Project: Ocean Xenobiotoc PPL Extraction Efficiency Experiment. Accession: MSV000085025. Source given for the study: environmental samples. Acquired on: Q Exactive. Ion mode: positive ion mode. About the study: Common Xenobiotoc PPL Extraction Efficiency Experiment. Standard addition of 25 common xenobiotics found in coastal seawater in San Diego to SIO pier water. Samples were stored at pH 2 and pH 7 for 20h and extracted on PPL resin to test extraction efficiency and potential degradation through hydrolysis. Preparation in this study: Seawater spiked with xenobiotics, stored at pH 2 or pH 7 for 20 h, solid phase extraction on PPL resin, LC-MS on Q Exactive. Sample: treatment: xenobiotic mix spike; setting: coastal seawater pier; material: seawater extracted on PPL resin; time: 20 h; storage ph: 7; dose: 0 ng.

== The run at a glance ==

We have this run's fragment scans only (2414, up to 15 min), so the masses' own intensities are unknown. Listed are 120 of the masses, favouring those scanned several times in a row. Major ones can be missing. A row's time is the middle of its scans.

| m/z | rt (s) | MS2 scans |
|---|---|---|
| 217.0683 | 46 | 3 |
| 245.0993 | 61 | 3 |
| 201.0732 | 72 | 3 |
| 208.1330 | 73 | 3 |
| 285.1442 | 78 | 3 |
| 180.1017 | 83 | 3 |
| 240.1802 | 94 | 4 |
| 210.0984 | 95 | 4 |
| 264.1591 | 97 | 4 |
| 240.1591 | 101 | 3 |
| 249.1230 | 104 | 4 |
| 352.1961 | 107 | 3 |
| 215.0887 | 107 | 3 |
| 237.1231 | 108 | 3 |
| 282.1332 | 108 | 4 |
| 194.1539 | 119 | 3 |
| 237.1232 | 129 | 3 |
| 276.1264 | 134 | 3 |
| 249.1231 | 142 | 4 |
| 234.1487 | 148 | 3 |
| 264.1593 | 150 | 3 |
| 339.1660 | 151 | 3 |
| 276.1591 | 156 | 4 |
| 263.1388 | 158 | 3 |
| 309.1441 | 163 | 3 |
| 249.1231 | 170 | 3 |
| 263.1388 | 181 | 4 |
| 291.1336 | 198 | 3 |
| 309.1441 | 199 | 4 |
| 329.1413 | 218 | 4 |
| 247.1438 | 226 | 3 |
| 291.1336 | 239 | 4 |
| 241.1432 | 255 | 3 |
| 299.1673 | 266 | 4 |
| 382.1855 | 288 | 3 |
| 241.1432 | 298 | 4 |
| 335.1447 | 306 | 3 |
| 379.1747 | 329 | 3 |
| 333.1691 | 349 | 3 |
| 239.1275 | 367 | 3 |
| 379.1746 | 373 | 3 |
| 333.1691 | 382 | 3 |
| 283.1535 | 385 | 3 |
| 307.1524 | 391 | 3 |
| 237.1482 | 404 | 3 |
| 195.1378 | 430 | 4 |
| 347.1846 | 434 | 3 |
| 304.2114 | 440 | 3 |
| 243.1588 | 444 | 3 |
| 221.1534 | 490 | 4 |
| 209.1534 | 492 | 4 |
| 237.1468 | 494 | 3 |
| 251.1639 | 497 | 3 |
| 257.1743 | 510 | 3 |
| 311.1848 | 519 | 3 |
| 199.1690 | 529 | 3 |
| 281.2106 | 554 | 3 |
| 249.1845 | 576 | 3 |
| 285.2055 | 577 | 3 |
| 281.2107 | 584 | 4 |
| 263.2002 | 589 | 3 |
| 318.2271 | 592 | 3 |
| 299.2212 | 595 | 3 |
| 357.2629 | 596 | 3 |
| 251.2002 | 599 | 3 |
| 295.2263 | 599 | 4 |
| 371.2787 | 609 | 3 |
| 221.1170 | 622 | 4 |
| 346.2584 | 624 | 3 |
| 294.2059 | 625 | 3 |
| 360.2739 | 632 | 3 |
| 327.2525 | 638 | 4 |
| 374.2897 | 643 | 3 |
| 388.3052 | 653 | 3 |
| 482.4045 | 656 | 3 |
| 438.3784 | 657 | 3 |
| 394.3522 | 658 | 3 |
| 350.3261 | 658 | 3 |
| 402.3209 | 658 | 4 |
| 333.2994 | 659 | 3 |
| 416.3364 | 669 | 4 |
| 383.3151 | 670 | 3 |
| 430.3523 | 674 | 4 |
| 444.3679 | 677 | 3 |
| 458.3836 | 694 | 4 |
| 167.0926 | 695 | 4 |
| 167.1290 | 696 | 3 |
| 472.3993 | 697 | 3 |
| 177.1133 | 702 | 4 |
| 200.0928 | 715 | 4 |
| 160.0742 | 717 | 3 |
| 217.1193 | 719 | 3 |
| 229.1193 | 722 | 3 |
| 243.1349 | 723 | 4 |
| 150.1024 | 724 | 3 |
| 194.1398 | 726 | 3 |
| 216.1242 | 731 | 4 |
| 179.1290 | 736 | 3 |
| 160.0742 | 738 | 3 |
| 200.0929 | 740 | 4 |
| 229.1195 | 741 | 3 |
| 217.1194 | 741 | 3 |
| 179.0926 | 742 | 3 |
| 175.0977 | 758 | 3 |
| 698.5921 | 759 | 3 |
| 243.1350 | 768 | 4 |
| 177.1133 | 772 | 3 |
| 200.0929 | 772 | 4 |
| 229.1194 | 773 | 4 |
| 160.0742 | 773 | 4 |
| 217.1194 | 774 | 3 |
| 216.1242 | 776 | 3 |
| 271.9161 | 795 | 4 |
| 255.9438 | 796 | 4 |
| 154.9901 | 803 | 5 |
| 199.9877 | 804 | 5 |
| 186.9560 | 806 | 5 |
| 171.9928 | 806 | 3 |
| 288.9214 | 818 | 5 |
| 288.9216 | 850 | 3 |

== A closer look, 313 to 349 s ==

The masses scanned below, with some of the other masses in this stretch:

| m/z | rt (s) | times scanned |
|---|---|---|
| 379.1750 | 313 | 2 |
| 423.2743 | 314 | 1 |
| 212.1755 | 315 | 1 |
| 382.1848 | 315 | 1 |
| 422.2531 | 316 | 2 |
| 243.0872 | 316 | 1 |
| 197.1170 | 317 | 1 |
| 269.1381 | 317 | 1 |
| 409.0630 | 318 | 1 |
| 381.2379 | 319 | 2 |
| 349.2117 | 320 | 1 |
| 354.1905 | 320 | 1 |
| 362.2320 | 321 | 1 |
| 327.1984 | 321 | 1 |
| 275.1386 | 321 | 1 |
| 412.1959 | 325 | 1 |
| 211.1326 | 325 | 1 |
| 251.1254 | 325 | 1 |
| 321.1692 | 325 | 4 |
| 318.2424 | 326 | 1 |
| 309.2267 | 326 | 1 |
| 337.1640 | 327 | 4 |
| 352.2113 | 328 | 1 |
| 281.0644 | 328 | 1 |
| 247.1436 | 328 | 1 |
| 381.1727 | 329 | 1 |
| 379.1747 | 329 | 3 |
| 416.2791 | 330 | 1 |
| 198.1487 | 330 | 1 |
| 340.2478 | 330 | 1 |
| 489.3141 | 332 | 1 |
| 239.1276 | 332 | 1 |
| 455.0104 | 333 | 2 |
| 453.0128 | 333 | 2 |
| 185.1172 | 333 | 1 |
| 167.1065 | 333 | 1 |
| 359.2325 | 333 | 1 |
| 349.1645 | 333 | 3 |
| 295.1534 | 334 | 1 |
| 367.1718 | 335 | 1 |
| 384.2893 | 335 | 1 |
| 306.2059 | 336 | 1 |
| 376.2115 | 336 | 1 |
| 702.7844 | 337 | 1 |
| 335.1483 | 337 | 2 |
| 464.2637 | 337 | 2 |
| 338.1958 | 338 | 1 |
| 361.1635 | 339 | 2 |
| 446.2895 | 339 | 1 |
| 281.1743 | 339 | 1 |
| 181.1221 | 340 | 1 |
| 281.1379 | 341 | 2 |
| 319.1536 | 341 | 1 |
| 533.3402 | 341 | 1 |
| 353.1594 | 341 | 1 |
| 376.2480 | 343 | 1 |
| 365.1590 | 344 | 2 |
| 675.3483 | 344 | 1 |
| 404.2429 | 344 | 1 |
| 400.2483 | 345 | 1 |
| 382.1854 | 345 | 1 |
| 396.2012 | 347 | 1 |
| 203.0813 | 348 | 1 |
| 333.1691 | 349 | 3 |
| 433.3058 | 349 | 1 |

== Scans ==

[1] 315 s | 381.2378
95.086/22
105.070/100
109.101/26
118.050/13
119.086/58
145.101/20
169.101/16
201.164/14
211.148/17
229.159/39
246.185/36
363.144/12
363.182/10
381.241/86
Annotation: Ranked ion formulas (unconfirmed): C20H33N2O5+, score 0.51. The first would be C20H32N2O5 as [M+H]+. Assuming C20H33N2O5+: assigned product ions: 246.185 C16H24NO+, 229.159 C16H21O+, 201.164 C15H21+, 169.101 C13H13+, 145.101 C11H13+, 119.086 C9H11+, 118.050 C4H8NO3+, 109.101 C8H13+, 105.070 C8H9+, 95.086 C7H11+.

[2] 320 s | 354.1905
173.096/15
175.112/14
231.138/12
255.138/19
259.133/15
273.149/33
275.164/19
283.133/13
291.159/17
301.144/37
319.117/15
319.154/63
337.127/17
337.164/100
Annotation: Likely formula C18H24O6 ([M+NH4]+, ion C18H28NO6+).
Peaks: 173.096 C12H13O+ | 175.112 C12H15O+ | 231.138 C15H19O2+ | 255.138 C17H19O2+ | 259.133 C16H19O3+ | 273.149 C17H21O3+ | 275.164 C17H23O3+ | 283.133 C18H19O3+ | 291.159 C17H23O4+ | 301.144 C18H21O4+ | 319.154 C18H23O5+

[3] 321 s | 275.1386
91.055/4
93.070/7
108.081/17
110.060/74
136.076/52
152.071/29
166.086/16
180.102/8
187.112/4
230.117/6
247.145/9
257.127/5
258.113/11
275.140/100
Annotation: The ion is C15H19N2O3+.
Peaks: 91.055 C7H7+ | 93.070 C7H9+ | 108.081 C7H10N+ | 110.060 C6H8NO+ | 136.076 C8H10NO+ | 152.071 C8H10NO2+ | 166.086 C9H12NO2+ | 180.102 C10H14NO2+ | 187.112 C13H15O+ | 230.117 C14H16NO2+ | 247.145 C14H19N2O2+ | 258.113 C15H16NO3+ | 275.140 C15H19N2O3+ precursor

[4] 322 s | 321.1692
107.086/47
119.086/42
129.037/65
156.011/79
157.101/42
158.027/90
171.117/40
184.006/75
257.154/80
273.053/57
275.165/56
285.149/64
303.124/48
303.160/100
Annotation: The ion is C18H25O5+.
Peaks: 107.086 C8H11+ | 119.086 C9H11+ | 157.101 C12H13+ | 171.117 C13H15+ | 257.154 C17H21O2+ | 275.165 C17H23O3+ | 285.149 C18H21O3+ | 303.160 C18H23O4+

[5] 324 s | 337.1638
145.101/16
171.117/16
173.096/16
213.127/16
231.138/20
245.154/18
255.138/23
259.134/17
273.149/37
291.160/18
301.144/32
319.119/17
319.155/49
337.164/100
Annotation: Likely formula C18H24O6 ([M+H]+, ion C18H25O6+).
Peaks: 145.101 C11H13+ | 171.117 C13H15+ | 173.096 C12H13O+ | 213.127 C15H17O+ | 231.138 C15H19O2+ | 245.154 C16H21O2+ | 255.138 C17H19O2+ | 259.134 C16H19O3+ | 273.149 C17H21O3+ | 291.160 C17H23O4+ | 301.144 C18H21O4+ | 319.155 C18H23O5+ | 337.164 C18H25O6+ precursor

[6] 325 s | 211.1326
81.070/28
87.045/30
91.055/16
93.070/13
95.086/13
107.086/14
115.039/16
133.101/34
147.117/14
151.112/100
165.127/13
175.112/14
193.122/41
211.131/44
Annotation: Tentatively Jasmonic acid, CCC=CCC1C(=O)CCC1CC(=O)O or a related isomer (C12H18O3, [M+H]+).
Peaks: 81.070 C6H9+ | 87.045 C4H7O2+ | 91.055 C7H7+ | 93.070 C7H9+ | 95.086 C7H11+ | 107.086 C8H11+ | 115.039 C5H7O3+ | 147.117 C11H15+ | 151.112 C10H15O+ | 165.127 C11H17O+ | 175.112 C12H15O+ | 193.122 C12H17O2+ | 211.131 C12H19O3+ precursor
Chance of each structure for C12H18O3 [M+H]+: Jasmonic acid, CCC=CCC1C(=O)CCC1CC(=O)O 0.40 | something else 0.60

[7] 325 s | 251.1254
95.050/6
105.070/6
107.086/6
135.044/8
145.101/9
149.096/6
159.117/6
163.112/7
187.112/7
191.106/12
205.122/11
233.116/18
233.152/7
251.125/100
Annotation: Likely formula C12H20O4 ([M+Na]+, ion C12H20NaO4+).
Peaks: 95.050 C6H7O+ | 105.070 C8H9+ | 107.086 C8H11+ | 135.044 C8H7O2+ | 145.101 C11H13+ | 149.096 C10H13O+ | 159.117 C12H15+ | 163.112 C11H15O+ | 191.106 C12H15O2+ | 233.116 C12H18NaO3+ | 251.125 C12H20NaO4+ precursor

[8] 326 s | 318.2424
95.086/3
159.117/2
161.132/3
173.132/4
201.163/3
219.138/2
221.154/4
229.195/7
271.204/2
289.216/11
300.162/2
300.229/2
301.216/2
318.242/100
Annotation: Likely formula C20H31NO2 ([M+H]+, ion C20H32NO2+).
Peaks: 95.086 C7H11+ | 159.117 C12H15+ | 161.132 C12H17+ | 173.132 C13H17+ | 201.163 C15H21+ | 219.138 C14H19O2+ | 221.154 C14H21O2+ | 229.195 C17H25+ | 318.242 C20H32NO2+ precursor

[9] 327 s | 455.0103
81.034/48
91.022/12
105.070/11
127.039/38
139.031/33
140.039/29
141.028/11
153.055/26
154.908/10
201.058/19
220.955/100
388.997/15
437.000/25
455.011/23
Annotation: Precursor loses H2O to 437.000. Small ions: 153.055 C8H9O3+, 127.039 C6H7O3+, 105.070 C8H9+, 81.034 C5H5O+.

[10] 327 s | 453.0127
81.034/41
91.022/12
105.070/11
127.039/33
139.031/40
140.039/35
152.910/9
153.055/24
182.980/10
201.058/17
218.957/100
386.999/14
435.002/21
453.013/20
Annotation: Small ions: 153.055 C8H9O3+, 127.039 C6H7O3+, 105.070 C8H9+, 81.034 C5H5O+.

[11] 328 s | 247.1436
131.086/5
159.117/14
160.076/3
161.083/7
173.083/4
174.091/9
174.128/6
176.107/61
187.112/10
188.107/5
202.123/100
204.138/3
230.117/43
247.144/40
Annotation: The ion is C14H19N2O2+.
Peaks: 131.086 C10H11+ | 159.117 C12H15+ | 174.091 C11H12NO+ | 174.128 C12H16N+ | 176.107 C11H14NO+ | 187.112 C13H15O+ | 188.107 C12H14NO+ | 202.123 C13H16NO+ | 230.117 C14H16NO2+ | 247.144 C14H19N2O2+ precursor

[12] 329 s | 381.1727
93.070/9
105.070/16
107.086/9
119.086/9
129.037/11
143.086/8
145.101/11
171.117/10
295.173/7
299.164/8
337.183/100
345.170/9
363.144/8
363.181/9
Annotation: Precursor loses CO2 to 337.183. Ranked ion formulas (unconfirmed): C20H29O5S+, score 0.74. Assuming C20H29O5S+: assigned ions: 345.170 C20H25O5+, 337.183 C19H29O3S+, 299.164 C19H23O3+, 295.173 C17H27O2S+, 171.117 C13H15+, 145.101 C11H13+, 143.086 C11H11+, 129.037 C6H9OS+, 119.086 C9H11+, 107.086 C8H11+, 105.070 C8H9+, 93.070 C7H9+.

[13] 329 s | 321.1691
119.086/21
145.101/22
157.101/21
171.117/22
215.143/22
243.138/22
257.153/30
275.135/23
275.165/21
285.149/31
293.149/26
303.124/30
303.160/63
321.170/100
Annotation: Likely formula C18H24O5 ([M+H]+, ion C18H25O5+).
Peaks: 119.086 C9H11+ | 145.101 C11H13+ | 157.101 C12H13+ | 171.117 C13H15+ | 215.143 C15H19O+ | 243.138 C16H19O2+ | 275.165 C17H23O3+ | 285.149 C18H21O3+ | 303.160 C18H23O4+ | 321.170 C18H25O5+ precursor

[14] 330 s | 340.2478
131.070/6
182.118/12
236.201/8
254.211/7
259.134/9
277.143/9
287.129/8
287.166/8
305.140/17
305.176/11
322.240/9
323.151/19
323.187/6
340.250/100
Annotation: Ion formula probably C19H34NO4+. This spectrum alone may not be enough to confirm it.

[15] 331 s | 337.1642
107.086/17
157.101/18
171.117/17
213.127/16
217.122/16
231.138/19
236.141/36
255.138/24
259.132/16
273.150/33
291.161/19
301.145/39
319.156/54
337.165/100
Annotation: Likely formula C18H24O6 ([M+H]+, ion C18H25O6+).
Peaks: 107.086 C8H11+ | 157.101 C12H13+ | 171.117 C13H15+ | 213.127 C15H17O+ | 217.122 C14H17O2+ | 231.138 C15H19O2+ | 236.141 C14H20O3+• | 255.138 C17H19O2+ | 273.150 C17H21O3+ | 301.145 C18H21O4+ | 319.156 C18H23O5+ | 337.165 C18H25O6+ precursor

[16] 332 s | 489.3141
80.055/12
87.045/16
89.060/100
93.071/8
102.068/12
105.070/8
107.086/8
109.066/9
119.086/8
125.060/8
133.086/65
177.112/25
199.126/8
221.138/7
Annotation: Small ions: 125.060 C7H9O2+, 119.086 C9H11+, 109.066 C7H9O+, 105.070 C8H9+, 89.060 C4H9O2+, 87.045 C4H7O2+.

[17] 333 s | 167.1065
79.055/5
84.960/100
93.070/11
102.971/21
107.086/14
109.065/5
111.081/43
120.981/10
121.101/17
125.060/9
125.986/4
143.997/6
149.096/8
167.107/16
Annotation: The ion is C10H15O2+. Some main peaks are unassigned, so the spectrum may be mixed.

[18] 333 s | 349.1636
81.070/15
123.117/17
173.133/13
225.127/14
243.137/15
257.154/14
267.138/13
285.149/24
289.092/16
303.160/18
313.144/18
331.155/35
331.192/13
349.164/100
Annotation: The ion is C19H25O6+.
Peaks: 81.070 C6H9+ | 123.117 C9H15+ | 173.133 C13H17+ | 225.127 C16H17O+ | 257.154 C17H21O2+ | 267.138 C18H19O2+ | 285.149 C18H21O3+ | 303.160 C18H23O4+ | 313.144 C19H21O4+ | 331.155 C19H23O5+ | 349.164 C19H25O6+ precursor

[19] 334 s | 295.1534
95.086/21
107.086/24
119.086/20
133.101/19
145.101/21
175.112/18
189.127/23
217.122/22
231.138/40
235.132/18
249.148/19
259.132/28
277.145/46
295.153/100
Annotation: Precursor loses H2O to 277.145, 2 H2O to 259.132, CH2O2 to 249.148, CH2O2 + H2O to 231.138. Small ions: 145.101 C11H13+, 119.086 C9H11+, 107.086 C8H11+, 95.086 C7H11+.

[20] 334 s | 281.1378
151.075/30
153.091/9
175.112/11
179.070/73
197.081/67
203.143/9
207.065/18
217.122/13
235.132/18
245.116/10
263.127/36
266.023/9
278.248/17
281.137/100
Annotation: Precursor loses H2O to 263.127, 2 H2O to 245.116, CH2O2 + H2O to 217.122. Ranked ion formulas (unconfirmed): C15H21O5+, score 0.93. The first would be C15H20O5 as [M+H]+. Assuming C15H21O5+: assigned ions: 263.127 C15H19O4+, 217.122 C14H17O2+, 207.065 C11H11O4+, 203.143 C14H19O+, 197.081 C10H13O4+, 179.070 C10H11O3+, 175.112 C12H15O+, 153.091 C9H13O2+, 151.075 C9H11O2+.

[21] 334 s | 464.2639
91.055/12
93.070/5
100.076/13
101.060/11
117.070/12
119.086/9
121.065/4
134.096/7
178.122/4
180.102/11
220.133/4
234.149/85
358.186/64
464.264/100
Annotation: The ion is C25H38NO7+.
Peaks: 91.055 C7H7+ | 93.070 C7H9+ | 100.076 C5H10NO+ | 101.060 C5H9O2+ | 117.070 C9H9+ | 119.086 C9H11+ | 121.065 C8H9O+ | 134.096 C9H12N+ | 178.122 C11H16NO+ | 180.102 C10H14NO2+ | 220.133 C13H18NO2+ | 234.149 C14H20NO2+ | 464.264 C25H38NO7+ precursor

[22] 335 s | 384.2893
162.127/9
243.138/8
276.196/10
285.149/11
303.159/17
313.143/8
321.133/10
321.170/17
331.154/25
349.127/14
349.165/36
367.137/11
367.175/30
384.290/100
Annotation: No confident match or formula.

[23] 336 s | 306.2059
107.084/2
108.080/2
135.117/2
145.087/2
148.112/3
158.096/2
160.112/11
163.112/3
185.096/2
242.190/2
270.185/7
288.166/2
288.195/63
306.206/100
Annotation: Likely formula C18H27NO3 ([M+H]+, ion C18H28NO3+).

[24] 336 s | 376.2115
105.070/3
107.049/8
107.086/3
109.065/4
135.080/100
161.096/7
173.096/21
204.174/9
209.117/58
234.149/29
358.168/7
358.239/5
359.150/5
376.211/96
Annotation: The ion is C21H30NO5+. Likely class: Benzene and substituted derivatives.
Peaks: 107.049 C7H7O+ | 109.065 C7H9O+ | 135.080 C9H11O+ | 161.096 C11H13O+ | 173.096 C12H13O+ | 204.174 C14H22N+ | 209.117 C12H17O3+ | 234.149 C14H20NO2+ | 376.211 C21H30NO5+ precursor

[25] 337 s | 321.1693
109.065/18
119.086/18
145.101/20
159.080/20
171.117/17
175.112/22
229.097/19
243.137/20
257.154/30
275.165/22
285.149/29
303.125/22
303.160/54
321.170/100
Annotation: The ion is C18H25O5+.
Peaks: 109.065 C7H9O+ | 119.086 C9H11+ | 145.101 C11H13+ | 159.080 C11H11O+ | 171.117 C13H15+ | 175.112 C12H15O+ | 257.154 C17H21O2+ | 275.165 C17H23O3+ | 285.149 C18H21O3+ | 303.160 C18H23O4+ | 321.170 C18H25O5+ precursor

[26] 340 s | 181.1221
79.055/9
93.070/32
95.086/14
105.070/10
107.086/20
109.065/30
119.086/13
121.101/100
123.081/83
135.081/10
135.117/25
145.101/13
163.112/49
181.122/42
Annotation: The ion is C11H17O2+.
Peaks: 79.055 C6H7+ | 93.070 C7H9+ | 95.086 C7H11+ | 105.070 C8H9+ | 107.086 C8H11+ | 109.065 C7H9O+ | 119.086 C9H11+ | 135.081 C9H11O+ | 135.117 C10H15+ | 145.101 C11H13+ | 163.112 C11H15O+ | 181.122 C11H17O2+ precursor

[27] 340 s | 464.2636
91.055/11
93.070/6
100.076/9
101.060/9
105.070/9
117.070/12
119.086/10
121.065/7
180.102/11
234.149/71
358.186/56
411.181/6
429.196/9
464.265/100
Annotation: The ion is C25H38NO7+.
Peaks: 91.055 C7H7+ | 93.070 C7H9+ | 100.076 C5H10NO+ | 101.060 C5H9O2+ | 105.070 C8H9+ | 117.070 C9H9+ | 119.086 C9H11+ | 121.065 C8H9O+ | 180.102 C10H14NO2+ | 234.149 C14H20NO2+ | 358.186 C17H28NO7+ | 464.265 C25H38NO7+ precursor

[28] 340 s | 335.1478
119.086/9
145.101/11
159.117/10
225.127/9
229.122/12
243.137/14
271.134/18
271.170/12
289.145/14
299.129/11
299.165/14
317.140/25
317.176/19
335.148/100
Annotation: The ion is C18H23O6+.
Peaks: 119.086 C9H11+ | 145.101 C11H13+ | 159.117 C12H15+ | 225.127 C16H17O+ | 229.122 C15H17O2+ | 271.134 C17H19O3+ | 299.129 C18H19O4+ | 317.140 C18H21O5+ | 335.148 C18H23O6+ precursor

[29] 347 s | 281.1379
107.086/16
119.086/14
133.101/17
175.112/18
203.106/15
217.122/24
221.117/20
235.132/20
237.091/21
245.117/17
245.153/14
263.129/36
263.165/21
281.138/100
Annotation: The ion is C15H21O5+.
Peaks: 107.086 C8H11+ | 119.086 C9H11+ | 175.112 C12H15O+ | 203.106 C13H15O2+ | 217.122 C14H17O2+ | 263.129 C15H19O4+ | 281.138 C15H21O5+ precursor

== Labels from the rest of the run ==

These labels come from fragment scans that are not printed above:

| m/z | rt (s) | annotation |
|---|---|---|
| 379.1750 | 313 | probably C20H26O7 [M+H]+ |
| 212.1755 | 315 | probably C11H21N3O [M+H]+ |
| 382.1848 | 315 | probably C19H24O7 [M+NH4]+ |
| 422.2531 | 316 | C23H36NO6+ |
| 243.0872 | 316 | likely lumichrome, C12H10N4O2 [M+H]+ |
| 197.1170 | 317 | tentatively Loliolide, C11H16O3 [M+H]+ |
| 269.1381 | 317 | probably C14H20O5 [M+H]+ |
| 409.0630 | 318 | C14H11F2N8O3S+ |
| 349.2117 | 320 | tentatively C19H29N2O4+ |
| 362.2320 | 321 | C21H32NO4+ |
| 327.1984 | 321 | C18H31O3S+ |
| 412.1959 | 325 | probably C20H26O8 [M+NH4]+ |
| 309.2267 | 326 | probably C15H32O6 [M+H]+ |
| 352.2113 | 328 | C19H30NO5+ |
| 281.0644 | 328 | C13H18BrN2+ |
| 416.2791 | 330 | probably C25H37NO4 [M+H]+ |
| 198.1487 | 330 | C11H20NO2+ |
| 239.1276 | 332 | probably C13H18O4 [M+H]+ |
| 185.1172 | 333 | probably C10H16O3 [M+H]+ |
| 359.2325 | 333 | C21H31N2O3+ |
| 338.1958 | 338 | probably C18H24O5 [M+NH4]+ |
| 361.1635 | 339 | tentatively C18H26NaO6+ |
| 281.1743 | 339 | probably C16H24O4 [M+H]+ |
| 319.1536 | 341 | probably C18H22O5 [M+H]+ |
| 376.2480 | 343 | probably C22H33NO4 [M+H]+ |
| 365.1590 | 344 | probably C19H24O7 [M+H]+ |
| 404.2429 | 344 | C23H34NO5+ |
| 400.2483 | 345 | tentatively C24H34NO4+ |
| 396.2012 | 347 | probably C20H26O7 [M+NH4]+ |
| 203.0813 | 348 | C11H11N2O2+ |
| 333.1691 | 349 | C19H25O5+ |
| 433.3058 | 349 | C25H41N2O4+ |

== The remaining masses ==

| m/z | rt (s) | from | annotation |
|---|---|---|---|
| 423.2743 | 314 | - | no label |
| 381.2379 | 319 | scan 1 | no label |
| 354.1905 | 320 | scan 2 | probably C18H24O6 [M+NH4]+ |
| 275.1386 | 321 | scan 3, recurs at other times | C15H19N2O3+ (perhaps background, or a peak's tail) |
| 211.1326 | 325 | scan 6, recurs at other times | tentatively Jasmonic acid or an isomer, C12H18O3 [M+H]+ (perhaps background, or a peak's tail) |
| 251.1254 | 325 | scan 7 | probably C12H20O4 [M+Na]+ |
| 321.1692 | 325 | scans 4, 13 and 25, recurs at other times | probably C18H24O5 [M+H]+ (perhaps background, or a peak's tail) |
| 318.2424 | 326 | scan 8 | probably C20H31NO2 [M+H]+ |
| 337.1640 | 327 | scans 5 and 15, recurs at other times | probably C18H24O6 [M+H]+ (perhaps background, or a peak's tail) |
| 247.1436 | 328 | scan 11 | C14H19N2O2+ |
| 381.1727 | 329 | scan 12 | no label |
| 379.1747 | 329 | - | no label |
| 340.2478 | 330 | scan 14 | tentatively C19H34NO4+ |
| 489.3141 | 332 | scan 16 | no label |
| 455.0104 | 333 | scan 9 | no label |
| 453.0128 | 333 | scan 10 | no label |
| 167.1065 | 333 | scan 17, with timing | probably [M+H-H2O]+ of the molecule that gives 185.1172 (C10H16O3) |
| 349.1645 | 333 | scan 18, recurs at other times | C19H25O6+ (perhaps background, or a peak's tail) |
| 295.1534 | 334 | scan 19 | no label |
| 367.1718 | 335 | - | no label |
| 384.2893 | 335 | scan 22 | no label |
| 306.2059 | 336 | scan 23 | probably C18H27NO3 [M+H]+ |
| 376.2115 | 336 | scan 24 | C21H30NO5+ |
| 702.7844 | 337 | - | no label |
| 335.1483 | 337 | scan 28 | C18H23O6+ |
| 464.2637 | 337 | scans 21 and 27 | C25H38NO7+ |
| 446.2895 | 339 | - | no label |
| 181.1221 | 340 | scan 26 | C11H17O2+ |
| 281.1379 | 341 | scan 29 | C15H21O5+ |
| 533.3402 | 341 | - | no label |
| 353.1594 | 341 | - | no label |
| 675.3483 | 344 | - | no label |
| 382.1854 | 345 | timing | probably [M+NH4]+ of the molecule that gives 365.1590 (C19H24O7) |

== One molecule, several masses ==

- At 333 s, 2 masses probably come from one molecule, C10H16O3: 185.1172 [M+H]+ and 167.1065 [M+H-H2O]+.
- At 344 s, 2 masses probably come from one molecule, C19H24O7: 365.1590 [M+H]+ and 382.1854 [M+NH4]+.